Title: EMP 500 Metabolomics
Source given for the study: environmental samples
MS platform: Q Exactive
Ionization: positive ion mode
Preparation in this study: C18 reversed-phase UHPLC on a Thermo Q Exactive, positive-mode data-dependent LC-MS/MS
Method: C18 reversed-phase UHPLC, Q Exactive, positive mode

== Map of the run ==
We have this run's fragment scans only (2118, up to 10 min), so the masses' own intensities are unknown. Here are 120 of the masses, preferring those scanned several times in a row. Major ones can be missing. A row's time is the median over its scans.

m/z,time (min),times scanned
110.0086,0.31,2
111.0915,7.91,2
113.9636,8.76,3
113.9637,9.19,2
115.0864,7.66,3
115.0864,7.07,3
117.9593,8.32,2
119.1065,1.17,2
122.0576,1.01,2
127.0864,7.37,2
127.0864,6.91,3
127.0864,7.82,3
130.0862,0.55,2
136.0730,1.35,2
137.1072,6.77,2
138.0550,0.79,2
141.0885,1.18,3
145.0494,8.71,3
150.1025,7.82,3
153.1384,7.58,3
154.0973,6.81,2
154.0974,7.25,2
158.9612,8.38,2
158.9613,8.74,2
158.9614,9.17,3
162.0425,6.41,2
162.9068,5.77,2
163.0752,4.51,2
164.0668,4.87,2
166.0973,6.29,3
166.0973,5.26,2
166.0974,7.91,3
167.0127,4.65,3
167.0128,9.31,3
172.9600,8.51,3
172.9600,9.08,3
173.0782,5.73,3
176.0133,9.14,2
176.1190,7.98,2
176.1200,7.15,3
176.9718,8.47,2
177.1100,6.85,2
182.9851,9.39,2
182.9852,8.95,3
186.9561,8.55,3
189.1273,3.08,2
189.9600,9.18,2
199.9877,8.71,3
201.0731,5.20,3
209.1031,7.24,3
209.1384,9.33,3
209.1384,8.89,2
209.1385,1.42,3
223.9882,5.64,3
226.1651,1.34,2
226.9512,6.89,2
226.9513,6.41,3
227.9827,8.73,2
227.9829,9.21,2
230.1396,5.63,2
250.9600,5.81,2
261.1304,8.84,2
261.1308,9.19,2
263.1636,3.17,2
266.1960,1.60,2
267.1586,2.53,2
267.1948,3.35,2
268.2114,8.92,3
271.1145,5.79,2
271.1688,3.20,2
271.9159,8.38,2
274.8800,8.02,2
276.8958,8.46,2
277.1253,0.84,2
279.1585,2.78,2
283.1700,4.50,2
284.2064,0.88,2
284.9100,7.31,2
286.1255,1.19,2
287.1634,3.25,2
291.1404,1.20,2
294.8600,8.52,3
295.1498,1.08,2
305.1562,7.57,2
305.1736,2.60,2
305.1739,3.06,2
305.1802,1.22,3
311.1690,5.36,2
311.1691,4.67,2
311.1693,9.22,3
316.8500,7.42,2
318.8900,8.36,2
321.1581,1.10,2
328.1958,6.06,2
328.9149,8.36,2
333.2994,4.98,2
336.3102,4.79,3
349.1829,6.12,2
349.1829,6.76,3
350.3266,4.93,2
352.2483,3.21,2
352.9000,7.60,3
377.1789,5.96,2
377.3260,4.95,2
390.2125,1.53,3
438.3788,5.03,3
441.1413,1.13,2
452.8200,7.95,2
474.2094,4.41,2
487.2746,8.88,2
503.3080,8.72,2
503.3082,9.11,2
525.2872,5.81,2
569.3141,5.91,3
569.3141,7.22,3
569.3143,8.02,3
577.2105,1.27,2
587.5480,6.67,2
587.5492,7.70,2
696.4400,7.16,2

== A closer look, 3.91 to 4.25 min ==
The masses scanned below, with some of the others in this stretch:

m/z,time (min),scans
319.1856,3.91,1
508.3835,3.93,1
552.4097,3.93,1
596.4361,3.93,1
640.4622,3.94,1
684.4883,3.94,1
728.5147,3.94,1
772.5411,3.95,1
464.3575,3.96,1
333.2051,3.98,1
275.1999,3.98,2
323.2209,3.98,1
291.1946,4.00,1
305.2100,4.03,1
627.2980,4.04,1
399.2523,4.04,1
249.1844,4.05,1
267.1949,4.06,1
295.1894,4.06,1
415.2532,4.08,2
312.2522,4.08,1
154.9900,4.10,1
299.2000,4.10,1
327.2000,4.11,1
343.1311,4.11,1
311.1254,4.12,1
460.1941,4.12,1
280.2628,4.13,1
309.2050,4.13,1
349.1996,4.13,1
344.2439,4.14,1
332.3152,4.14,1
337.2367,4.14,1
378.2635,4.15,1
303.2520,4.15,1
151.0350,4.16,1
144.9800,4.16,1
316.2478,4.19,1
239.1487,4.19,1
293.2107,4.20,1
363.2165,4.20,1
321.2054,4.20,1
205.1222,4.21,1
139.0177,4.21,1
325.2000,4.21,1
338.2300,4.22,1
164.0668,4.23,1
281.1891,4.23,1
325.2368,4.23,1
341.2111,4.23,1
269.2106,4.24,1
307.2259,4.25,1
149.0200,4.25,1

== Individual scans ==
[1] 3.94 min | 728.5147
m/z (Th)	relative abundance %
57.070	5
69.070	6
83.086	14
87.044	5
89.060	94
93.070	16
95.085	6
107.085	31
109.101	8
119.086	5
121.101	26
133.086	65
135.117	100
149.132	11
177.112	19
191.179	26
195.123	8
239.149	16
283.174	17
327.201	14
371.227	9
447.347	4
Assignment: Best ion formula, uncertain: C36H74NO13+. Another ion of the same compound would help confirm this. Confidence 0.67.
Assigned peaks:
- 57.070: C4H9+
- 69.070: C5H9+
- 83.086: C6H11+
- 87.044: C4H7O2+
- 89.060: C4H9O2+
- 93.070: C7H9+
- 95.085: C7H11+
- 107.085: C8H11+
- 109.101: C8H13+
- 119.086: C9H11+
- 121.101: C9H13+
- 133.086: C6H13O3+
- 135.117: C10H15+
- 149.132: C11H17+
- 177.112: C8H17O4+
- 191.179: C14H23+
- 195.123: C8H19O5+
- 239.149: C10H23O6+
- 283.174: C12H27O7+
- 327.201: C14H31O8+
- 371.227: C16H35O9+

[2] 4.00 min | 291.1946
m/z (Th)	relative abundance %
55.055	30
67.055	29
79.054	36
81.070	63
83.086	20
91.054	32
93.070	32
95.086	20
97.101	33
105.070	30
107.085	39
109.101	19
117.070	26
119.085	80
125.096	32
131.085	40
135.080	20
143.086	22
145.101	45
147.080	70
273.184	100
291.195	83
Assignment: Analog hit: FA 18:4;O | [M+H]+ | delta -2.0157 | -H2. So [M+H]+ of C18H26O3. Probably two fewer hydrogens (one more ring or double bond); the site is not known. Treat the relationship as a lead only.
Assigned peaks:
- 55.055: C4H7+
- 67.055: C5H7+
- 79.054: C6H7+
- 81.070: C6H9+
- 83.086: C6H11+
- 91.054: C7H7+
- 93.070: C7H9+ loss of C11H18O3
- 95.086: C7H11+ loss of C11H16O3
- 97.101: C7H13+ loss of C11H14O3
- 105.070: C8H9+ loss of C10H18O3
- 107.085: C8H11+ loss of C10H16O3
- 109.101: C8H13+ loss of C10H14O3
- 117.070: C9H9+ loss of C9H18O3
- 119.085: C9H11+ loss of C9H16O3
- 125.096: C8H13O+ loss of C10H14O2
- 131.085: C10H11+ loss of C8H16O3
- 135.080: C9H11O+ loss of C9H16O2
- 143.086: C11H11+ loss of C7H16O3
- 145.101: C11H13+ loss of C7H14O3
- 147.080: C10H11O+ loss of C8H16O2
- 273.184: C18H25O2+ loss of H2O
- 291.195: C18H27O3+ (precursor)

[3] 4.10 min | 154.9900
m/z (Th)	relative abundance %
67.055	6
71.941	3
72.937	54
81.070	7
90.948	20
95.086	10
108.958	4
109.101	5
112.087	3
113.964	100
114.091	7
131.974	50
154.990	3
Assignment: Reads as inorganic or metal-containing ion. Confidence 0.80.

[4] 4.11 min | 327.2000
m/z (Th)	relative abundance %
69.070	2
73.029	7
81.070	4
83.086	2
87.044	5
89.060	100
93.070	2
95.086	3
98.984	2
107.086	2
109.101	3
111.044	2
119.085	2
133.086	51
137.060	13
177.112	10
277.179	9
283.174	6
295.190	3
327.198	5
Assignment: Likely heptaethylene glycol, OCCOCCOCCOCCOCCOCCOCCO (C14H30O8, [M+H]+). Confidence 0.72. Class: Organooxygen compounds.
Ranked candidates for C14H30O8 [M+H]+:
- heptaethylene glycol, OCCOCCOCCOCCOCCOCCOCCO, p=0.72
- other, p=0.28
Assigned peaks:
- 73.029: C3H5O2+
- 87.044: C4H7O2+
- 89.060: C4H9O2+ from *CCOCCO
- 133.086: C6H13O3+ from *CCOCCOCCO
- 137.060: C8H9O2+
- 177.112: C8H17O4+ from *CCOCCOCCOCCO
- 283.174: C12H27O7+ loss of C2H4O
- 327.198: C14H31O8+ (precursor)

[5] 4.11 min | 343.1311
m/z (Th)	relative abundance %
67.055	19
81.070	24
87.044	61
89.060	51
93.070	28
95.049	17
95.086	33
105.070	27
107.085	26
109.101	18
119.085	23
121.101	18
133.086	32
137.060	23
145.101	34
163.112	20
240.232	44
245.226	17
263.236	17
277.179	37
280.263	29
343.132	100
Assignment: Small ions: 145.101 C11H13+, 133.086 C6H13O3+, 121.101 C9H13+, 119.085 C9H11+, 109.101 C8H13+, 107.085 C8H11+, 105.070 C8H9+, 95.086 C7H11+, 95.049 C6H7O+, 93.070 C7H9+, 89.060 C4H9O2+, 87.044 C4H7O2+, 81.070 C6H9+, 67.055 C5H7+. Possible markers: 133.086 (polyethylene glycol unit), 89.060 (polyethylene glycol unit).

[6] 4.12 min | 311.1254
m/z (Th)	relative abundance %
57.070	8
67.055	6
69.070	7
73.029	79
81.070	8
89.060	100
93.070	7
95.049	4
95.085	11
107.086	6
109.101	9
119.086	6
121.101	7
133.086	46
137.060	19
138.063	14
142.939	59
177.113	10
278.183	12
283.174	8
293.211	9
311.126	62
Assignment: Small ions: 121.101 C9H13+, 119.086 C9H11+, 109.101 C8H13+, 107.086 C8H11+, 95.085 C7H11+, 93.070 C7H9+, 89.060 C4H9O2+, 81.070 C6H9+, 73.029 C3H5O2+, 69.070 C5H9+, 67.055 C5H7+, 57.070 C4H9+. Possible markers: 89.060 (polyethylene glycol unit).

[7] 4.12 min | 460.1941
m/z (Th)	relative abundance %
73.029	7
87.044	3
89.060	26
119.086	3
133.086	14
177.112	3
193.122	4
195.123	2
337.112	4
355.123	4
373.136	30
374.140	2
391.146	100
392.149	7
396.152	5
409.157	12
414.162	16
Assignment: Small ions: 89.060 C4H9O2+, 73.029 C3H5O2+. Possible markers: 89.060 (polyethylene glycol unit).

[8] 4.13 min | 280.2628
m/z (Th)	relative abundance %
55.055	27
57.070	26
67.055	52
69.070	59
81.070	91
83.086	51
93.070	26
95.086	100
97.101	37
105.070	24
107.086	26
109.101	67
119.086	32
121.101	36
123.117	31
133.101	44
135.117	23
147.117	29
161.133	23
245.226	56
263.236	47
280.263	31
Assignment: A weak lead: FA 18:2 amide, C18H33NO, [M+H]+. Confidence 0.66.
Assigned peaks:
- 55.055: C4H7+
- 57.070: C4H9+
- 67.055: C5H7+
- 69.070: C5H9+
- 81.070: C6H9+ loss of C12H25NO
- 83.086: C6H11+ loss of C12H23NO
- 93.070: C7H9+ loss of C11H25NO
- 95.086: C7H11+ loss of C11H23NO
- 97.101: C7H13+ loss of C11H21NO
- 105.070: C8H9+
- 107.086: C8H11+ loss of C10H23NO
- 109.101: C8H13+ loss of C10H21NO
- 119.086: C9H11+
- 121.101: C9H13+ loss of C9H21NO
- 123.117: C9H15+ loss of C9H19NO
- 133.101: C10H13+
- 135.117: C10H15+ loss of C8H19NO
- 147.117: C11H15+
- 245.226: C18H29+ loss of H2O + NH3
- 263.236: C18H31O+ loss of NH3
- 280.263: C18H34NO+ (precursor)

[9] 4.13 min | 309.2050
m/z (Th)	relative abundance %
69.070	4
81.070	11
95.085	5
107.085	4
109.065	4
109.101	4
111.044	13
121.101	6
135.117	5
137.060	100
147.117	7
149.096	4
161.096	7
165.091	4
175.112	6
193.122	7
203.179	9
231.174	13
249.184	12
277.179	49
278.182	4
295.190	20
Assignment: C18H29O4+; most likely C18H28O4 as [M+H]+. No structure assigned. Confidence 0.80.
Assigned peaks:
- 69.070: C5H9+
- 81.070: C6H9+
- 95.085: C7H11+
- 109.065: C7H9O+
- 109.101: C8H13+
- 111.044: C6H7O2+ loss of C12H22O2
- 121.101: C9H13+ loss of C9H16O4
- 135.117: C10H15+ loss of C8H14O4
- 137.060: C8H9O2+ loss of C10H20O2
- 147.117: C11H15+ loss of C7H14O4
- 149.096: C10H13O+ loss of C8H16O3
- 161.096: C11H13O+ loss of C7H16O3
- 175.112: C12H15O+ loss of C6H14O3
- 193.122: C12H17O2+ loss of C6H12O2
- 203.179: C15H23+ loss of C3H6O4
- 231.174: C16H23O+ loss of C2H6O3
- 249.184: C16H25O2+ loss of C2H4O2
- 277.179: C17H25O3+ loss of CH4O
- 295.190: C17H27O4+ loss of CH2

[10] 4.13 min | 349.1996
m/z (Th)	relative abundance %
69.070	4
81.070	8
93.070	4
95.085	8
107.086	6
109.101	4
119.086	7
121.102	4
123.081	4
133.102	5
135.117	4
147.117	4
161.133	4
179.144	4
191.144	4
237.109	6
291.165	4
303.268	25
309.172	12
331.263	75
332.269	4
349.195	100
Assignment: Small ions: 147.117 C11H15+, 135.117 C10H15+, 133.102 C10H13+, 123.081 C8H11O+, 121.102 C9H13+, 119.086 C9H11+, 109.101 C8H13+, 107.086 C8H11+, 95.085 C7H11+, 93.070 C7H9+, 81.070 C6H9+, 69.070 C5H9+.

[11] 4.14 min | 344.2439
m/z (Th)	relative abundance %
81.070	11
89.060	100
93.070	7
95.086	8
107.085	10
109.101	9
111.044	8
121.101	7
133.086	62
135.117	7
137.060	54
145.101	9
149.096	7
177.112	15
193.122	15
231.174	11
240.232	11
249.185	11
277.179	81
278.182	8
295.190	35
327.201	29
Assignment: Best ion formula, uncertain: C18H34NO5+. This scan alone may not settle the call. Confidence 0.72.
Assigned peaks:
- 81.070: C6H9+
- 93.070: C7H9+
- 95.086: C7H11+
- 107.085: C8H11+
- 109.101: C8H13+
- 111.044: C6H7O2+
- 121.101: C9H13+
- 135.117: C10H15+
- 137.060: C8H9O2+
- 145.101: C11H13+
- 149.096: C10H13O+
- 231.174: C16H23O+
- 240.232: C15H30NO+ loss of C3H4O4
- 249.185: C16H25O2+
- 277.179: C17H25O3+
- 295.190: C17H27O4+

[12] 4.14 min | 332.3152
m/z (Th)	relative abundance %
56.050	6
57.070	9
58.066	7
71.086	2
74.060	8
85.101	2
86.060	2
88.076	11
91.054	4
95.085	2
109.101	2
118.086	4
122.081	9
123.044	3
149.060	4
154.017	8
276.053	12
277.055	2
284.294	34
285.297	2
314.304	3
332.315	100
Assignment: Best ion formula, uncertain: C19H42NO3+. Confidence 0.82.
Ranked candidates for C19H42NO3 [M]+:
- CCCCCCCCCCCCCCC[N+](O)(CCO)CCO (in silico), p=0.14
- other, p=0.86
Assigned peaks:
- 56.050: C3H6N+
- 57.070: C4H9+
- 58.066: C3H8N+
- 71.086: C5H11+
- 74.060: C3H8NO+
- 85.101: C6H13+
- 86.060: C4H8NO+
- 88.076: C4H10NO+
- 91.054: C7H7+
- 95.085: C7H11+
- 109.101: C8H13+
- 118.086: C5H12NO2+
- 122.081: C4H12NO3+
- 284.294: C18H38NO+ loss of CH4O2
- 314.304: C19H40NO2+ loss of H2O
- 332.315: C19H42NO3+ (precursor)

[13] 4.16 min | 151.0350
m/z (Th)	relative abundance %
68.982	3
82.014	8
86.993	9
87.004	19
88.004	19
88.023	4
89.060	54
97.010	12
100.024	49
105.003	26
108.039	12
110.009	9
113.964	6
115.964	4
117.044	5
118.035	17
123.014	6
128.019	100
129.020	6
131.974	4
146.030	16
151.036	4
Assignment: Probably not a sample metabolite as such: magnesium adduct ion, MgC5H7N2O2+. This scan alone may not settle the call. Confidence 0.77.

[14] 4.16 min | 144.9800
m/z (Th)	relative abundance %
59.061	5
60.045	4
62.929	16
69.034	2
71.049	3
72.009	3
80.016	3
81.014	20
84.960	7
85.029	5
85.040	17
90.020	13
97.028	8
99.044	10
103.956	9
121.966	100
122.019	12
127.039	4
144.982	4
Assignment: Not annotated.

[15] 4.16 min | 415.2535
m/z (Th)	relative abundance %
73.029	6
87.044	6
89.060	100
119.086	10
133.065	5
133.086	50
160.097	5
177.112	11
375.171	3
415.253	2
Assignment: Likely Nonaethylene glycol, OCCOCCOCCOCCOCCOCCOCCOCCOCCO (C18H38O10, [M+H]+). Confidence 0.88. Class: Organooxygen compounds.
Ranked candidates for C18H38O10 [M+H]+:
- Nonaethylene glycol, OCCOCCOCCOCCOCCOCCOCCOCCOCCO, p=0.88
- other, p=0.12
Assigned peaks:
- 73.029: C3H5O2+
- 87.044: C4H7O2+
- 89.060: C4H9O2+ from *CCOCCO
- 119.086: C9H11+
- 133.065: C9H9O+
- 133.086: C6H13O3+ from *CCOCCOCCO
- 177.112: C8H17O4+ from *CCOCCOCCOCCO
- 415.253: C18H39O10+ (precursor)

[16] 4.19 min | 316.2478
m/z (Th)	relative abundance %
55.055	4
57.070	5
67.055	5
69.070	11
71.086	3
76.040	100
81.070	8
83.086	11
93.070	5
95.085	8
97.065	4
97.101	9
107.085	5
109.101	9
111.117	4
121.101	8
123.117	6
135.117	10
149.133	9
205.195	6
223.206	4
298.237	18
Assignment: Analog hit: 3-hydroxyhexadecanoyl glycine | CCCCCCCCCCCCCC(O)CC(=O)NCC(=O)O | [M+H]+ | delta -14.0157 | -CH2. So [M+H]+ of C17H33NO4. Reads as one CH2 fewer (demethylated form or lower homolog).
Assigned peaks:
- 55.055: C4H7+
- 57.070: C4H9+
- 67.055: C5H7+
- 69.070: C5H9+
- 71.086: C5H11+
- 76.040: C2H6NO2+
- 81.070: C6H9+
- 83.086: C6H11+
- 93.070: C7H9+
- 95.085: C7H11+
- 97.065: C6H9O+
- 97.101: C7H13+
- 107.085: C8H11+
- 109.101: C8H13+
- 111.117: C8H15+
- 121.101: C9H13+
- 123.117: C9H15+ loss of C8H19NO4
- 135.117: C10H15+
- 149.133: C11H17+
- 205.195: C15H25+
- 223.206: C15H27O+ loss of C2H7NO3
- 298.237: C17H32NO3+ loss of H2O

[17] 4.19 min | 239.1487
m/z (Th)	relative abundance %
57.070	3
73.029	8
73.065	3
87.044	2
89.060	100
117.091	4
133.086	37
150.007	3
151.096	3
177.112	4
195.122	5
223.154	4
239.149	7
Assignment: Likely pentaethylene glycol, OCCOCCOCCOCCOCCO (C10H22O6, [M+H]+). Confidence 0.86. Class: Organooxygen compounds.
Ranked candidates for C10H22O6 [M+H]+:
- pentaethylene glycol, OCCOCCOCCOCCOCCO, p=0.86
- other, p=0.14
Assigned peaks:
- 73.029: C3H5O2+
- 89.060: C4H9O2+ from *CCOCCO
- 133.086: C6H13O3+ from *CCOCCOCCO
- 195.122: C8H19O5+ loss of C2H4O
- 239.149: C10H23O6+ (precursor)

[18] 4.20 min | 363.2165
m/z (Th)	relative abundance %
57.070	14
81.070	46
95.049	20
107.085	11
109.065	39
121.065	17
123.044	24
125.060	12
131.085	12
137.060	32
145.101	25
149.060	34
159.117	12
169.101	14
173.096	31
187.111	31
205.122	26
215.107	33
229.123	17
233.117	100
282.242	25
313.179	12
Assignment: The ion is C21H31O5+. Confidence 1.00.
Assigned peaks:
- 57.070: C4H9+
- 81.070: C6H9+
- 95.049: C6H7O+
- 107.085: C8H11+
- 109.065: C7H9O+
- 121.065: C8H9O+
- 123.044: C7H7O2+
- 125.060: C7H9O2+
- 131.085: C10H11+
- 137.060: C8H9O2+
- 145.101: C11H13+
- 149.060: C9H9O2+
- 159.117: C12H15+
- 169.101: C13H13+ loss of C8H18O5
- 173.096: C12H13O+ loss of C9H18O4
- 187.111: C13H15O+ loss of C8H16O4
- 205.122: C13H17O2+ loss of C8H14O3
- 215.107: C14H15O2+ loss of C7H16O3
- 229.123: C15H17O2+ loss of C6H14O3
- 233.117: C14H17O3+ loss of C7H14O2
- 313.179: C20H25O3+

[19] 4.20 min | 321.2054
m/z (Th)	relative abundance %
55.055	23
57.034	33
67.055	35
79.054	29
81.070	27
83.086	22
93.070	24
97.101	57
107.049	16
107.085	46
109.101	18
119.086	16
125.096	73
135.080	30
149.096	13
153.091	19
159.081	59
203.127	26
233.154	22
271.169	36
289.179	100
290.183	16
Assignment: C19H29O4+; most likely C19H28O4 as [M+H]+. No structure assigned. Confidence 0.93.
Assigned peaks:
- 55.055: C4H7+
- 57.034: C3H5O+
- 67.055: C5H7+
- 79.054: C6H7+
- 81.070: C6H9+
- 83.086: C6H11+
- 93.070: C7H9+
- 97.101: C7H13+
- 107.049: C7H7O+
- 107.085: C8H11+
- 109.101: C8H13+
- 119.086: C9H11+
- 125.096: C8H13O+ loss of C11H16O3
- 135.080: C9H11O+ loss of C10H18O3
- 149.096: C10H13O+ loss of C9H16O3
- 153.091: C9H13O2+ loss of C10H16O2
- 159.081: C11H11O+ loss of C8H18O3
- 203.127: C10H19O4+ loss of C9H10
- 233.154: C15H21O2+ loss of C4H8O2
- 271.169: C18H23O2+
- 289.179: C18H25O3+ loss of CH4O

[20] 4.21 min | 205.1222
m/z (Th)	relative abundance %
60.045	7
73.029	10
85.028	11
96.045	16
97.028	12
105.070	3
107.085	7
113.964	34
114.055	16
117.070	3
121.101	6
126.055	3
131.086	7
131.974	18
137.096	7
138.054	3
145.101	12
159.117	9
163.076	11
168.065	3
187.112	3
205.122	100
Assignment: The ion is C13H17O2+. Confidence 0.99.
Assigned peaks:
- 73.029: C3H5O2+ loss of C10H12
- 85.028: C4H5O2+ loss of C9H12
- 97.028: C5H5O2+ loss of C8H12
- 105.070: C8H9+ loss of C5H8O2
- 107.085: C8H11+ loss of C5H6O2
- 117.070: C9H9+ loss of C4H8O2
- 121.101: C9H13+ loss of C4H4O2
- 131.086: C10H11+ loss of C3H6O2
- 137.096: C9H13O+ loss of C4H4O
- 145.101: C11H13+ loss of C2H4O2
- 159.117: C12H15+ loss of CH2O2
- 163.076: C10H11O2+ loss of C3H6
- 187.112: C13H15O+ loss of H2O
- 205.122: C13H17O2+ (precursor)

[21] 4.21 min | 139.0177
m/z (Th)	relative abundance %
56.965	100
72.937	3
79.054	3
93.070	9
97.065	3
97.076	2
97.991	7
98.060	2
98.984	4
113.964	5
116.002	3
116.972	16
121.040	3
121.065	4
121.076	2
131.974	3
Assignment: Probably not a sample metabolite as such: calcium adduct ion, CaC4H7N2O+. Confidence 0.92.

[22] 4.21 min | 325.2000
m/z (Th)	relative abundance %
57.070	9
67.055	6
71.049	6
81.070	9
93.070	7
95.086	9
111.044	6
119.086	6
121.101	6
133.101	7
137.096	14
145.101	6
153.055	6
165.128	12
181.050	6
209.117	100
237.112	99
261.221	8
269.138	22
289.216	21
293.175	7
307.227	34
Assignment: Best ion formula, uncertain: C18H29O5+. Confidence 0.54.
Assigned peaks:
- 57.070: C4H9+
- 67.055: C5H7+
- 71.049: C4H7O+
- 81.070: C6H9+
- 93.070: C7H9+
- 95.086: C7H11+
- 111.044: C6H7O2+
- 119.086: C9H11+
- 121.101: C9H13+
- 133.101: C10H13+ loss of C8H16O5
- 137.096: C9H13O+ loss of C9H16O4
- 145.101: C11H13+ loss of C7H16O5
- 153.055: C8H9O3+ loss of C10H20O2
- 165.128: C11H17O+ loss of C7H12O4
- 181.050: C9H9O4+ loss of C9H20O
- 209.117: C12H17O3+ loss of C6H12O2
- 237.112: C13H17O4+ loss of C5H12O
- 269.138: C14H21O5+ loss of C4H8
- 293.175: C17H25O4+ loss of CH4O

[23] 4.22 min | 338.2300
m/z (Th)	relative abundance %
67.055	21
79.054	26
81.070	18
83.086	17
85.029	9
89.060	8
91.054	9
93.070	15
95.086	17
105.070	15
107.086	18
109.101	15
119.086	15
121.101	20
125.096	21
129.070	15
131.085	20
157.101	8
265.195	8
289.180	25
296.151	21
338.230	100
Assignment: Elutes with scan 16, and the two masses fit one molecule, C17H33NO4, as [M+H]+ there and [M+Na]+ here. The ion is then C17H33NNaO4+.
Assigned peaks:
- 67.055: C5H7+
- 79.054: C6H7+
- 81.070: C6H9+
- 83.086: C6H11+
- 85.029: C4H5O2+
- 91.054: C7H7+
- 93.070: C7H9+
- 95.086: C7H11+
- 105.070: C8H9+
- 107.086: C8H11+
- 109.101: C8H13+
- 119.086: C9H11+
- 121.101: C9H13+
- 125.096: C8H13O+
- 129.070: C10H9+
- 131.085: C10H11+
- 157.101: C12H13+
- 338.230: C17H33NNaO4+ (precursor)

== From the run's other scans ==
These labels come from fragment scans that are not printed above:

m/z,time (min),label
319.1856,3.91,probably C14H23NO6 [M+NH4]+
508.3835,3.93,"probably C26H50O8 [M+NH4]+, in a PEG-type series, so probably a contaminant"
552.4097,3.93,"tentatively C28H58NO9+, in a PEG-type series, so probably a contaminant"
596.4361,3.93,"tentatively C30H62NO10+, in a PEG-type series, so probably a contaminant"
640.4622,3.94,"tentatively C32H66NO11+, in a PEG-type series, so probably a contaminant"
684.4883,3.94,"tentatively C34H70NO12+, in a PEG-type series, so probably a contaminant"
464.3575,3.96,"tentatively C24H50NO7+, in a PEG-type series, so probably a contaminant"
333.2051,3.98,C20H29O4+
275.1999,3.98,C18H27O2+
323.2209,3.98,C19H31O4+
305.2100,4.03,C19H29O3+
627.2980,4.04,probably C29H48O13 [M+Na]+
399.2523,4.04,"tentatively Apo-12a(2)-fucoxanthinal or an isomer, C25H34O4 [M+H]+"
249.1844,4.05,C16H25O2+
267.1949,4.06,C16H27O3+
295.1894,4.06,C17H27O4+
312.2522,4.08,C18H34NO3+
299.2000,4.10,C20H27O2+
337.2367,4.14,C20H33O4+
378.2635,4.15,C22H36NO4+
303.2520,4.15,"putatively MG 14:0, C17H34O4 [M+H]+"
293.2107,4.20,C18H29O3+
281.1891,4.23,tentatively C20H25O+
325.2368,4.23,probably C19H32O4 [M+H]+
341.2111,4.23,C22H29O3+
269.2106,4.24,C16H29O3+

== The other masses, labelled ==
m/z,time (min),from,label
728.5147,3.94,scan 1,"tentatively C36H74NO13+, in a PEG-type series, so probably a contaminant"
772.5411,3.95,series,"probably a PEG-type polymer or detergent, one of a series with steps of C2H4O"
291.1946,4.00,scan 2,probably C18H26O3 [M+H]+
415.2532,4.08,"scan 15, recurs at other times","likely Nonaethylene glycol, C18H38O10 [M+H]+, usually a lab contaminant (perhaps background, or a peak's tail)"
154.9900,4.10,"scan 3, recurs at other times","probably an inorganic or metal-containing ion (perhaps background, or a peak's tail)"
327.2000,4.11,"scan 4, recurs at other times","likely heptaethylene glycol, C14H30O8 [M+H]+, usually a lab contaminant (perhaps background, or a peak's tail)"
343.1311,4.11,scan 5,unknown
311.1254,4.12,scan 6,unknown
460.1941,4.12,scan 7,unknown
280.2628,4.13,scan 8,"tentatively FA 18:2 amide, C18H33NO [M+H]+"
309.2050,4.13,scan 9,probably C18H28O4 [M+H]+
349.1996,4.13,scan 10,unknown
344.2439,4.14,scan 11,tentatively C18H34NO5+
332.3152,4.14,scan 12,tentatively C19H42NO3+
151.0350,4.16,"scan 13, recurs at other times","probably a magnesium adduct ion (perhaps background, or a peak's tail)"
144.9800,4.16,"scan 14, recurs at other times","unknown (perhaps background, or a peak's tail)"
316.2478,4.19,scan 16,probably C17H33NO4 [M+H]+
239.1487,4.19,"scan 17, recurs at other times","likely pentaethylene glycol, C10H22O6 [M+H]+, usually a lab contaminant (perhaps background, or a peak's tail)"
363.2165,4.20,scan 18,C21H31O5+
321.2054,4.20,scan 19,probably C19H28O4 [M+H]+
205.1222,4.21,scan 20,C13H17O2+
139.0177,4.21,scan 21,probably a calcium adduct ion
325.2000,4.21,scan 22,tentatively C18H29O5+
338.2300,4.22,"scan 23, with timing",probably [M+Na]+ of the molecule that gives 316.2478 (C17H33NO4)
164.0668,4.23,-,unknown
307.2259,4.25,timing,probably [M+H-H2O]+ of the molecule that gives 325.2368 (C19H32O4)
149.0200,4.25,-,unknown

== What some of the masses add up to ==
- At 4.19 min, 2 masses probably come from one molecule, C17H33NO4: 316.2478 [M+H]+ and 338.2300 [M+Na]+.
- At 4.23 min, 2 masses probably come from one molecule, C19H32O4: 325.2368 [M+H]+ and 307.2259 [M+H-H2O]+.